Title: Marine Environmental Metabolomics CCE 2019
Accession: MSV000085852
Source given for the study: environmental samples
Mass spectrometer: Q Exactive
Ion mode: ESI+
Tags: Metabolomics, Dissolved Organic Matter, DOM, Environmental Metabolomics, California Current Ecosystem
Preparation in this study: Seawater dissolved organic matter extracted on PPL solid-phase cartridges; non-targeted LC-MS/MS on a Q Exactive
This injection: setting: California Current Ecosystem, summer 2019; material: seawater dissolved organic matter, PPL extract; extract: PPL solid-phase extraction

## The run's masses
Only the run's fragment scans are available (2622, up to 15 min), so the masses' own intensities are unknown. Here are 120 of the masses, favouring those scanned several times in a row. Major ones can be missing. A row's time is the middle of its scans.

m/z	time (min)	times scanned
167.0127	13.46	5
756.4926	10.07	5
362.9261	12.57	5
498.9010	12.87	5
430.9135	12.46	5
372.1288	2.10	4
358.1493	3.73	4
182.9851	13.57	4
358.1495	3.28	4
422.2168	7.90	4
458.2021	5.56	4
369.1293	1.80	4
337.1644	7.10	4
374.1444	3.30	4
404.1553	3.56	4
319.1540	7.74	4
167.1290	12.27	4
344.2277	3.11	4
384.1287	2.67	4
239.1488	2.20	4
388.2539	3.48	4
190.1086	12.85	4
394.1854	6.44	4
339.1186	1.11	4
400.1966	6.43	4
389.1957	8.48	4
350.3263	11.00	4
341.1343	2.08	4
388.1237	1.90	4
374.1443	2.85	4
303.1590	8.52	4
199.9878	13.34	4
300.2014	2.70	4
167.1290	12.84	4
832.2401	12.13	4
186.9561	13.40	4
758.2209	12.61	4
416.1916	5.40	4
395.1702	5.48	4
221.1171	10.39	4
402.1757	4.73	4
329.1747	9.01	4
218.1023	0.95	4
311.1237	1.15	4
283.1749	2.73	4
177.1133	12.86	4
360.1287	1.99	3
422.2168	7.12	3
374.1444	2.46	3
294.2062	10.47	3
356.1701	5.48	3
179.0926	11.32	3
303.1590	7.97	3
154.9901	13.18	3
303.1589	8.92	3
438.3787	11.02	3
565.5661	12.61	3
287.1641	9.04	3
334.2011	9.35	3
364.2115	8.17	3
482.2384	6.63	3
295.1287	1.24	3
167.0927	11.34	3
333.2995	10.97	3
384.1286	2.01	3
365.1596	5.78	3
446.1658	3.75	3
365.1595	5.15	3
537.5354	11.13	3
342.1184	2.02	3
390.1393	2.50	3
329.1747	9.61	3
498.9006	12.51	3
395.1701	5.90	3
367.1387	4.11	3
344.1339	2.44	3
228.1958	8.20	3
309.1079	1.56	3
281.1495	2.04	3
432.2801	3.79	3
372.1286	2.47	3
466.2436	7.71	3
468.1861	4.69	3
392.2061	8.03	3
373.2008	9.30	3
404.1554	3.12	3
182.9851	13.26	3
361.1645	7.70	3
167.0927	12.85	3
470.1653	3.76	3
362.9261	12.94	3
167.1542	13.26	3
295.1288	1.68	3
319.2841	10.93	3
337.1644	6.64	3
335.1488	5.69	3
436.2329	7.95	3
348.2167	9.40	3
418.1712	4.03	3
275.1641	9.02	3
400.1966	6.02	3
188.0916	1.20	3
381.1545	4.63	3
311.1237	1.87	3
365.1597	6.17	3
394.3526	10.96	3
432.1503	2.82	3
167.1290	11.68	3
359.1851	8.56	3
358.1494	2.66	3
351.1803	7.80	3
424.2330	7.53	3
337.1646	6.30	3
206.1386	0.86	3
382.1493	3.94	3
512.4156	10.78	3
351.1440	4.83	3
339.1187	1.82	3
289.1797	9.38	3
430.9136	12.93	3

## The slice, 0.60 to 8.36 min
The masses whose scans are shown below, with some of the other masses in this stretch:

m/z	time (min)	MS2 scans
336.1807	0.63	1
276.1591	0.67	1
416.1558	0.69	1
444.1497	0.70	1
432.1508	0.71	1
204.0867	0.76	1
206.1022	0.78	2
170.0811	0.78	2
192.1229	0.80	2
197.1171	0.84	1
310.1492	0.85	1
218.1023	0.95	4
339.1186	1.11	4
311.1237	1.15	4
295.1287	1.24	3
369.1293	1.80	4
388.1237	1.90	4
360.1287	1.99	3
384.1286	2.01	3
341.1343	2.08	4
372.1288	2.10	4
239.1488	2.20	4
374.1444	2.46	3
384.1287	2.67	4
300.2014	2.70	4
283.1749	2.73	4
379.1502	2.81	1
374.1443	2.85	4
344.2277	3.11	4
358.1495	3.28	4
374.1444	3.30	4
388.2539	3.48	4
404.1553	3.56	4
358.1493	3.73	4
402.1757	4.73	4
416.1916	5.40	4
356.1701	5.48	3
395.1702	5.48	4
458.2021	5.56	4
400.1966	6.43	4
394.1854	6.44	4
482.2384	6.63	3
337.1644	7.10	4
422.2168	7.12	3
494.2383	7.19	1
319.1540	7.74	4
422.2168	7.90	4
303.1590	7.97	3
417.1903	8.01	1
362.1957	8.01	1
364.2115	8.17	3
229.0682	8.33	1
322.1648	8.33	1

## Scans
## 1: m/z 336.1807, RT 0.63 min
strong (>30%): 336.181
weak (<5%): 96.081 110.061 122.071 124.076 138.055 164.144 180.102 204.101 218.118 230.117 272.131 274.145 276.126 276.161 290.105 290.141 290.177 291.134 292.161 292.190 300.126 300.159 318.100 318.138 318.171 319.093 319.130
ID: The ion is C18H26NO5+.
Annotated peaks:
96.081 C6H10N+
110.061 C6H8NO+
124.076 C7H10NO+
138.055 C7H8NO2+
164.144 C11H18N+
180.102 C10H14NO2+
218.118 C13H16NO2+
274.145 C16H20NO3+
276.161 C16H22NO3+
290.177 C17H24NO3+
318.171 C18H24NO4+
336.181 C18H26NO5+ (precursor)

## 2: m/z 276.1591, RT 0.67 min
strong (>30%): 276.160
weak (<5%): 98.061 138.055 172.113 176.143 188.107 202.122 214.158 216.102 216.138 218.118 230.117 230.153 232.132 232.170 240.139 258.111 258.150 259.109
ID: The ion is C16H22NO3+.
Annotated peaks:
98.061 C5H8NO+
138.055 C7H8NO2+
172.113 C12H14N+
176.143 C12H18N+
188.107 C12H14NO+
216.102 C13H14NO2+
216.138 C14H18NO+
218.118 C13H16NO2+
230.117 C14H16NO2+
232.170 C15H22NO+
240.139 C16H18NO+
258.150 C16H20NO2+
276.160 C16H22NO3+ (precursor)
Chance of each structure for C16H21NO3 [M+H]+:
Annotine, CC12CC34C5CCCN3CC=CC4(O)C1CC5OC2=O: 11%
O=C1CC2=C(CCCN3CCC4=CCC(O)CC423)CO1: 4%
Annotinine, CC1CC23C4CCCN2CC2OC2C13C1CC4OC1=O: 3%
something else: 82%

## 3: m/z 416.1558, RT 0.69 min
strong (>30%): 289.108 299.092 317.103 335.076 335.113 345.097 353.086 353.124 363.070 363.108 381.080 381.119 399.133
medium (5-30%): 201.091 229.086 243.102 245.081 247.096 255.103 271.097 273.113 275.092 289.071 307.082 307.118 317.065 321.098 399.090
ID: Likely formula C18H22O10 ([M+NH4]+, ion C18H26NO10+).
Annotated peaks:
201.091 C13H13O2+
243.102 C15H15O3+
255.103 C16H15O3+
271.097 C16H15O4+
273.113 C16H17O4+
275.092 C15H15O5+
289.071 C15H13O6+
289.108 C16H17O5+
299.092 C17H15O5+
307.082 C15H15O7+
307.118 C16H19O6+
317.103 C17H17O6+
321.098 C16H17O7+
335.113 C17H19O7+
345.097 C18H17O7+
353.124 C17H21O8+
363.108 C18H19O8+
381.119 C18H21O9+

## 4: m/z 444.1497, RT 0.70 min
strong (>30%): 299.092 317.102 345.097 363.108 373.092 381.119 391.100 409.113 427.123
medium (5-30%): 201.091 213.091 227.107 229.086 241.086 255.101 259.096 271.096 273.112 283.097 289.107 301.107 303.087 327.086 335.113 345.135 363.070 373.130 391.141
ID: Likely formula C19H22O11 ([M+NH4]+, ion C19H26NO11+).
Annotated peaks:
201.091 C13H13O2+
213.091 C14H13O2+
227.107 C15H15O2+
229.086 C14H13O3+
271.096 C16H15O4+
273.112 C16H17O4+
283.097 C17H15O4+
289.107 C16H17O5+
299.092 C17H15O5+
301.107 C17H17O5+
303.087 C16H15O6+
317.102 C17H17O6+
327.086 C18H15O6+
335.113 C17H19O7+
345.097 C18H17O7+
363.108 C18H19O8+
373.092 C19H17O8+
381.119 C18H21O9+
409.113 C19H21O10+

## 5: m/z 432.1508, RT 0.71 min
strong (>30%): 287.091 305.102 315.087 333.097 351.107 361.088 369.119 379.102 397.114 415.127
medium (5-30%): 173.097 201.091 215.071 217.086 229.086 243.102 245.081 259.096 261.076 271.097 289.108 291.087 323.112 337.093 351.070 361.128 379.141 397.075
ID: Likely formula C18H22O11 ([M+NH4]+, ion C18H26NO11+).
Annotated peaks:
201.091 C13H13O2+
215.071 C13H11O3+
217.086 C13H13O3+
229.086 C14H13O3+
243.102 C15H15O3+
259.096 C15H15O4+
271.097 C16H15O4+
287.091 C16H15O5+
289.108 C16H17O5+
291.087 C15H15O6+
305.102 C16H17O6+
315.087 C17H15O6+
323.112 C16H19O7+
337.093 C16H17O8+
369.119 C17H21O9+
397.114 C18H21O10+

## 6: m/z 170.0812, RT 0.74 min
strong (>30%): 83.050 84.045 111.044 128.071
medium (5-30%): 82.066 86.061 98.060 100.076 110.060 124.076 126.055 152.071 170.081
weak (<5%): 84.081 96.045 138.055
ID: The ion is C8H12NO3+.
Annotated peaks:
82.066 C5H8N+
83.050 C5H7O+
84.045 C4H6NO+
86.061 C4H8NO+
98.060 C5H8NO+
100.076 C5H10NO+
110.060 C6H8NO+
111.044 C6H7O2+
124.076 C7H10NO+
126.055 C6H8NO2+
128.071 C6H10NO2+
152.071 C8H10NO2+
170.081 C8H12NO3+ (precursor)

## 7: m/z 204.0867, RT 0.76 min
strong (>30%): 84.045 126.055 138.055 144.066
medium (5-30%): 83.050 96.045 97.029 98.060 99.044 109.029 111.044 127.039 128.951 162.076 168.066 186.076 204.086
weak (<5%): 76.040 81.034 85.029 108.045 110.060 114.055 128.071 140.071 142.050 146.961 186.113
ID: The ion is C8H14NO5+.
Annotated peaks:
83.050 C5H7O+
84.045 C4H6NO+
85.029 C4H5O2+
96.045 C5H6NO+
97.029 C5H5O2+
98.060 C5H8NO+
99.044 C5H7O2+
109.029 C6H5O2+
111.044 C6H7O2+
114.055 C5H8NO2+
126.055 C6H8NO2+
127.039 C6H7O3+
138.055 C7H8NO2+
140.071 C7H10NO2+
142.050 C6H8NO3+
144.066 C6H10NO3+
162.076 C6H12NO4+
168.066 C8H10NO3+
186.076 C8H12NO4+
204.086 C8H14NO5+ (precursor)

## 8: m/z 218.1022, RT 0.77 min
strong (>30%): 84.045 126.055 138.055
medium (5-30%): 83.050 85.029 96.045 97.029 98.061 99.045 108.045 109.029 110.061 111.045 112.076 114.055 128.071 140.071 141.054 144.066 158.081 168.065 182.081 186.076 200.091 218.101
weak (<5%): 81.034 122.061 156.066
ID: The ion is C9H16NO5+.
Annotated peaks:
81.034 C5H5O+
83.050 C5H7O+
84.045 C4H6NO+
85.029 C4H5O2+
96.045 C5H6NO+
97.029 C5H5O2+
98.061 C5H8NO+
99.045 C5H7O2+
108.045 C6H6NO+
109.029 C6H5O2+
110.061 C6H8NO+
111.045 C6H7O2+
112.076 C6H10NO+
114.055 C5H8NO2+
122.061 C7H8NO+
126.055 C6H8NO2+
128.071 C6H10NO2+
138.055 C7H8NO2+
140.071 C7H10NO2+
141.054 C7H9O3+
144.066 C6H10NO3+
156.066 C7H10NO3+
158.081 C7H12NO3+
168.065 C8H10NO3+
182.081 C9H12NO3+
186.076 C8H12NO4+
218.101 C9H16NO5+ (precursor)

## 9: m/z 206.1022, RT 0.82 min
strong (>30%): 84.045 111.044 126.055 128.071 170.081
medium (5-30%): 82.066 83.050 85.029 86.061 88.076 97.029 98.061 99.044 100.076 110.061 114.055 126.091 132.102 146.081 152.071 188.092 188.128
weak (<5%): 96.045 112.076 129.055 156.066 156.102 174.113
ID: The ion is C8H16NO5+.
Annotated peaks:
82.066 C5H8N+
83.050 C5H7O+
84.045 C4H6NO+
85.029 C4H5O2+
86.061 C4H8NO+
88.076 C4H10NO+
97.029 C5H5O2+
98.061 C5H8NO+
99.044 C5H7O2+
100.076 C5H10NO+
110.061 C6H8NO+
111.044 C6H7O2+
114.055 C5H8NO2+
126.055 C6H8NO2+
126.091 C7H12NO+
128.071 C6H10NO2+
132.102 C6H14NO2+
146.081 C6H12NO3+
152.071 C8H10NO2+
170.081 C8H12NO3+
188.092 C8H14NO4+

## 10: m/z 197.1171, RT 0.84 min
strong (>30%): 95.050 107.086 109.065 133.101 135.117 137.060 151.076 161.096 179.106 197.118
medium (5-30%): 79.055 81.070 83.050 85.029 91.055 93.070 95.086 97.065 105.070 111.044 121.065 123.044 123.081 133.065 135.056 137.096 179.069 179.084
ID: Formula C11H16O3, ion [M+H]+. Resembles Loliolide (CC1(C)CC(O)CC2(C)OC(=O)C=C12) but not peak for peak; possibly an isomer.
Annotated peaks:
79.055 C6H7+
81.070 C6H9+
83.050 C5H7O+
91.055 C7H7+
93.070 C7H9+
95.050 C6H7O+
95.086 C7H11+
105.070 C8H9+
107.086 C8H11+
109.065 C7H9O+
121.065 C8H9O+
123.044 C7H7O2+
123.081 C8H11O+
133.101 C10H13+
135.117 C10H15+
137.060 C8H9O2+
137.096 C9H13O+
151.076 C9H11O2+
161.096 C11H13O+
179.106 C11H15O2+
197.118 C11H17O3+ (precursor)

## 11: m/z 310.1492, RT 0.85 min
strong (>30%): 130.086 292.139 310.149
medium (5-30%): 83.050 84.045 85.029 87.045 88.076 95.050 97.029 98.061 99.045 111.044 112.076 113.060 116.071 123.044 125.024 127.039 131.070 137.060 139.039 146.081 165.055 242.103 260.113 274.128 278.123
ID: The ion is C12H24NO8+.
Annotated peaks:
83.050 C5H7O+
84.045 C4H6NO+
85.029 C4H5O2+
87.045 C4H7O2+
88.076 C4H10NO+
95.050 C6H7O+
97.029 C5H5O2+
98.061 C5H8NO+
99.045 C5H7O2+
111.044 C6H7O2+
112.076 C6H10NO+
113.060 C6H9O2+
116.071 C5H10NO2+
123.044 C7H7O2+
125.024 C6H5O3+
127.039 C6H7O3+
130.086 C6H12NO2+
131.070 C6H11O3+
137.060 C8H9O2+
139.039 C7H7O3+
146.081 C6H12NO3+
165.055 C9H9O3+
242.103 C11H16NO5+
260.113 C11H18NO6+
278.123 C11H20NO7+
292.139 C12H22NO7+
310.149 C12H24NO8+ (precursor)

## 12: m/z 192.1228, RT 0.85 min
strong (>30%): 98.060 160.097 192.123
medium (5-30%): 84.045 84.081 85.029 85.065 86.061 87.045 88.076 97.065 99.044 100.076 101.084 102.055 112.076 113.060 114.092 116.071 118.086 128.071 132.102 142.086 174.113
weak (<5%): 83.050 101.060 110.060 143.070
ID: The ion is C8H18NO4+.
Annotated peaks:
83.050 C5H7O+
84.045 C4H6NO+
84.081 C5H10N+
85.029 C4H5O2+
85.065 C5H9O+
86.061 C4H8NO+
87.045 C4H7O2+
88.076 C4H10NO+
97.065 C6H9O+
98.060 C5H8NO+
99.044 C5H7O2+
100.076 C5H10NO+
102.055 C4H8NO2+
112.076 C6H10NO+
113.060 C6H9O2+
114.092 C6H12NO+
116.071 C5H10NO2+
118.086 C5H12NO2+
128.071 C6H10NO2+
132.102 C6H14NO2+
142.086 C7H12NO2+
143.070 C7H11O3+
160.097 C7H14NO3+
174.113 C8H16NO3+
192.123 C8H18NO4+ (precursor)

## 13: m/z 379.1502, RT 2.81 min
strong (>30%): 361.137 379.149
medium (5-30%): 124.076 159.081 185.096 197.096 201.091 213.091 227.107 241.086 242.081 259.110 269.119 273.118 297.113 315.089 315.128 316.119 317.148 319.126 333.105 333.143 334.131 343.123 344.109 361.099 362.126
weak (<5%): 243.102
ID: Precursor loses NH3 to 362.126, CH3NO to 334.131. Low-mass fragments fit 124.076 C7H10NO+. No confident formula. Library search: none.

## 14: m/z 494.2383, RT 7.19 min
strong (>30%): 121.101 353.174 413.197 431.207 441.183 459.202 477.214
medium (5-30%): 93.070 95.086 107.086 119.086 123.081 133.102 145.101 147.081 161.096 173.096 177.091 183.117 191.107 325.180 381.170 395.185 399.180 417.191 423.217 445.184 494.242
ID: Likely formula C25H32O9 ([M+NH4]+, ion C25H36NO9+).
Annotated peaks:
93.070 C7H9+
95.086 C7H11+
107.086 C8H11+
119.086 C9H11+
121.101 C9H13+
123.081 C8H11O+
133.102 C10H13+
145.101 C11H13+
147.081 C10H11O+
161.096 C11H13O+
177.091 C11H13O2+
183.117 C14H15+
191.107 C12H15O2+
325.180 C21H25O3+
381.170 C23H25O5+
395.185 C24H27O5+
399.180 C23H27O6+
413.197 C24H29O6+
417.191 C23H29O7+
431.207 C24H31O7+
459.202 C25H31O8+
477.214 C25H33O9+
494.242 C25H36NO9+ (precursor)

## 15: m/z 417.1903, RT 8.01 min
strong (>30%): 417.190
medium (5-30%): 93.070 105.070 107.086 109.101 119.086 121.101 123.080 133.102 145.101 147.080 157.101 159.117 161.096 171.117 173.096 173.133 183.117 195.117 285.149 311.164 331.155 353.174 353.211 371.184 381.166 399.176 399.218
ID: The ion is C23H29O7+.
Annotated peaks:
93.070 C7H9+
105.070 C8H9+
107.086 C8H11+
109.101 C8H13+
119.086 C9H11+
121.101 C9H13+
123.080 C8H11O+
133.102 C10H13+
145.101 C11H13+
147.080 C10H11O+
159.117 C12H15+
161.096 C11H13O+
171.117 C13H15+
173.133 C13H17+
183.117 C14H15+
195.117 C15H15+
285.149 C18H21O3+
331.155 C19H23O5+
417.190 C23H29O7+ (precursor)

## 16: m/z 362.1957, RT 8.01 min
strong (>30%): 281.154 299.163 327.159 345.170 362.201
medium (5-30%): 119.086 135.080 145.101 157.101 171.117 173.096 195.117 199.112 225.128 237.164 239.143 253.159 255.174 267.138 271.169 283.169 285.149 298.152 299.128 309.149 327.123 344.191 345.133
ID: Precursor loses NH3 to 345.170, H2O + NH3 to 327.159. Low-mass fragments fit 171.117 C13H15+, 145.101 C11H13+, 135.080 C9H11O+, 119.086 C9H11+. No confident formula. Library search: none.

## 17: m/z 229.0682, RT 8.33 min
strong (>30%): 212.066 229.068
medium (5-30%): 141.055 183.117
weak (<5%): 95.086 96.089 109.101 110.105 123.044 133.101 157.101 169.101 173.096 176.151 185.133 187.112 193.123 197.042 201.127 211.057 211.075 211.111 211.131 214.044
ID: The ion is C14H13OS+. A better scan would help confirm this.
Annotated peaks:
212.066 C14H12S+•
229.068 C14H13OS+ (precursor)

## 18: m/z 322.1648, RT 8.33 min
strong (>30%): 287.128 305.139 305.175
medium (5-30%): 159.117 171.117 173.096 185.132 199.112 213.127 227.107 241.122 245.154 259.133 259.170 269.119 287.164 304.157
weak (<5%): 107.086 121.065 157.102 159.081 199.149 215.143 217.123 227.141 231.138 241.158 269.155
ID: Likely formula C17H20O5 ([M+NH4]+, ion C17H24NO5+).
Annotated peaks:
107.086 C8H11+
159.117 C12H15+
171.117 C13H15+
185.132 C14H17+
199.112 C14H15O+
199.149 C15H19+
213.127 C15H17O+
227.107 C15H15O2+
231.138 C15H19O2+
241.122 C16H17O2+
245.154 C16H21O2+
259.133 C16H19O3+
287.128 C17H19O4+
305.139 C17H21O5+

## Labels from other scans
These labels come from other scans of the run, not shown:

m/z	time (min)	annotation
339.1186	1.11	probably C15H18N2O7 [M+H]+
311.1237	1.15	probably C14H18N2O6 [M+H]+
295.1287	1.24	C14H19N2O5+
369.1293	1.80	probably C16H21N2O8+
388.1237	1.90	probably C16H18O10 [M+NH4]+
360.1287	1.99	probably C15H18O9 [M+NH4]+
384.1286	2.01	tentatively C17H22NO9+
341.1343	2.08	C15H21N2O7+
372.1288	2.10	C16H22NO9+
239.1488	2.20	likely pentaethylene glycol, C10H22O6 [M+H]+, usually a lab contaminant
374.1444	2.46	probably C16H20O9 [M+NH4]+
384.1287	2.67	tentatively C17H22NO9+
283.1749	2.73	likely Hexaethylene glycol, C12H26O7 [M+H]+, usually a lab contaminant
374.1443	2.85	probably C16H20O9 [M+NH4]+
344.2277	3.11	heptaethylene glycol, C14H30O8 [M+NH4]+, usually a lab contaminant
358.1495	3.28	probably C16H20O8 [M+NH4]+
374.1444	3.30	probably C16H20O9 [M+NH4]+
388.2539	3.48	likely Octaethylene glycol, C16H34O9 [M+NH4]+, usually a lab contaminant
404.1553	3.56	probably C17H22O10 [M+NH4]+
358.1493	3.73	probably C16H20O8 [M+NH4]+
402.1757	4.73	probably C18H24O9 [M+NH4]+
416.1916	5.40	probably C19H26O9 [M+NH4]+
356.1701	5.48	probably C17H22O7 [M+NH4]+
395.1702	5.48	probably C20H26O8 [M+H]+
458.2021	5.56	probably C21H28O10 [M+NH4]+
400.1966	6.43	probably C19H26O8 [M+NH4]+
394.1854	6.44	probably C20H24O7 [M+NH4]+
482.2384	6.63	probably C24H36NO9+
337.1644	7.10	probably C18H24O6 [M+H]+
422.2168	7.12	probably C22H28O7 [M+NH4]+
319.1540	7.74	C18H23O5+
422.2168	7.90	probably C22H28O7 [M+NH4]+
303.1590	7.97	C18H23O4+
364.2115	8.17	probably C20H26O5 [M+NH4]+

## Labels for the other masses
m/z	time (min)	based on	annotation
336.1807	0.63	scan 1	C18H26NO5+
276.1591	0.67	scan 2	C16H22NO3+
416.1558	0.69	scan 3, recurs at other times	probably C18H22O10 [M+NH4]+ (perhaps background, or a peak's tail)
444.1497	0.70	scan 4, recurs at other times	probably C19H22O11 [M+NH4]+ (perhaps background, or a peak's tail)
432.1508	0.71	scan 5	probably C18H22O11 [M+NH4]+
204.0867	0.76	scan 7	C8H14NO5+
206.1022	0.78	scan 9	C8H16NO5+
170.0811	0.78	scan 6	C8H12NO3+
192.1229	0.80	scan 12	C8H18NO4+
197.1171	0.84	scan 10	tentatively Loliolide or an isomer, C11H16O3 [M+H]+
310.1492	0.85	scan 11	C12H24NO8+
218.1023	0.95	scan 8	C9H16NO5+
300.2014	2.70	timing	probably [M+NH4]+ of the molecule that gives 283.1749 (likely Hexaethylene glycol), usually a lab contaminant
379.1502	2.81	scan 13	unknown
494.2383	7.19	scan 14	probably C25H32O9 [M+NH4]+
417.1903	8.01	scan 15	C23H29O7+
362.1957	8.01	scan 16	unknown
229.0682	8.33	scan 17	probably C14H13OS+
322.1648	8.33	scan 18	probably C17H20O5 [M+NH4]+

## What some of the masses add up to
- At 2.73 min, 2 masses probably come from one molecule, likely Hexaethylene glycol (C12H26O7), usually a lab contaminant: 283.1749 [M+H]+ and 300.2014 [M+NH4]+.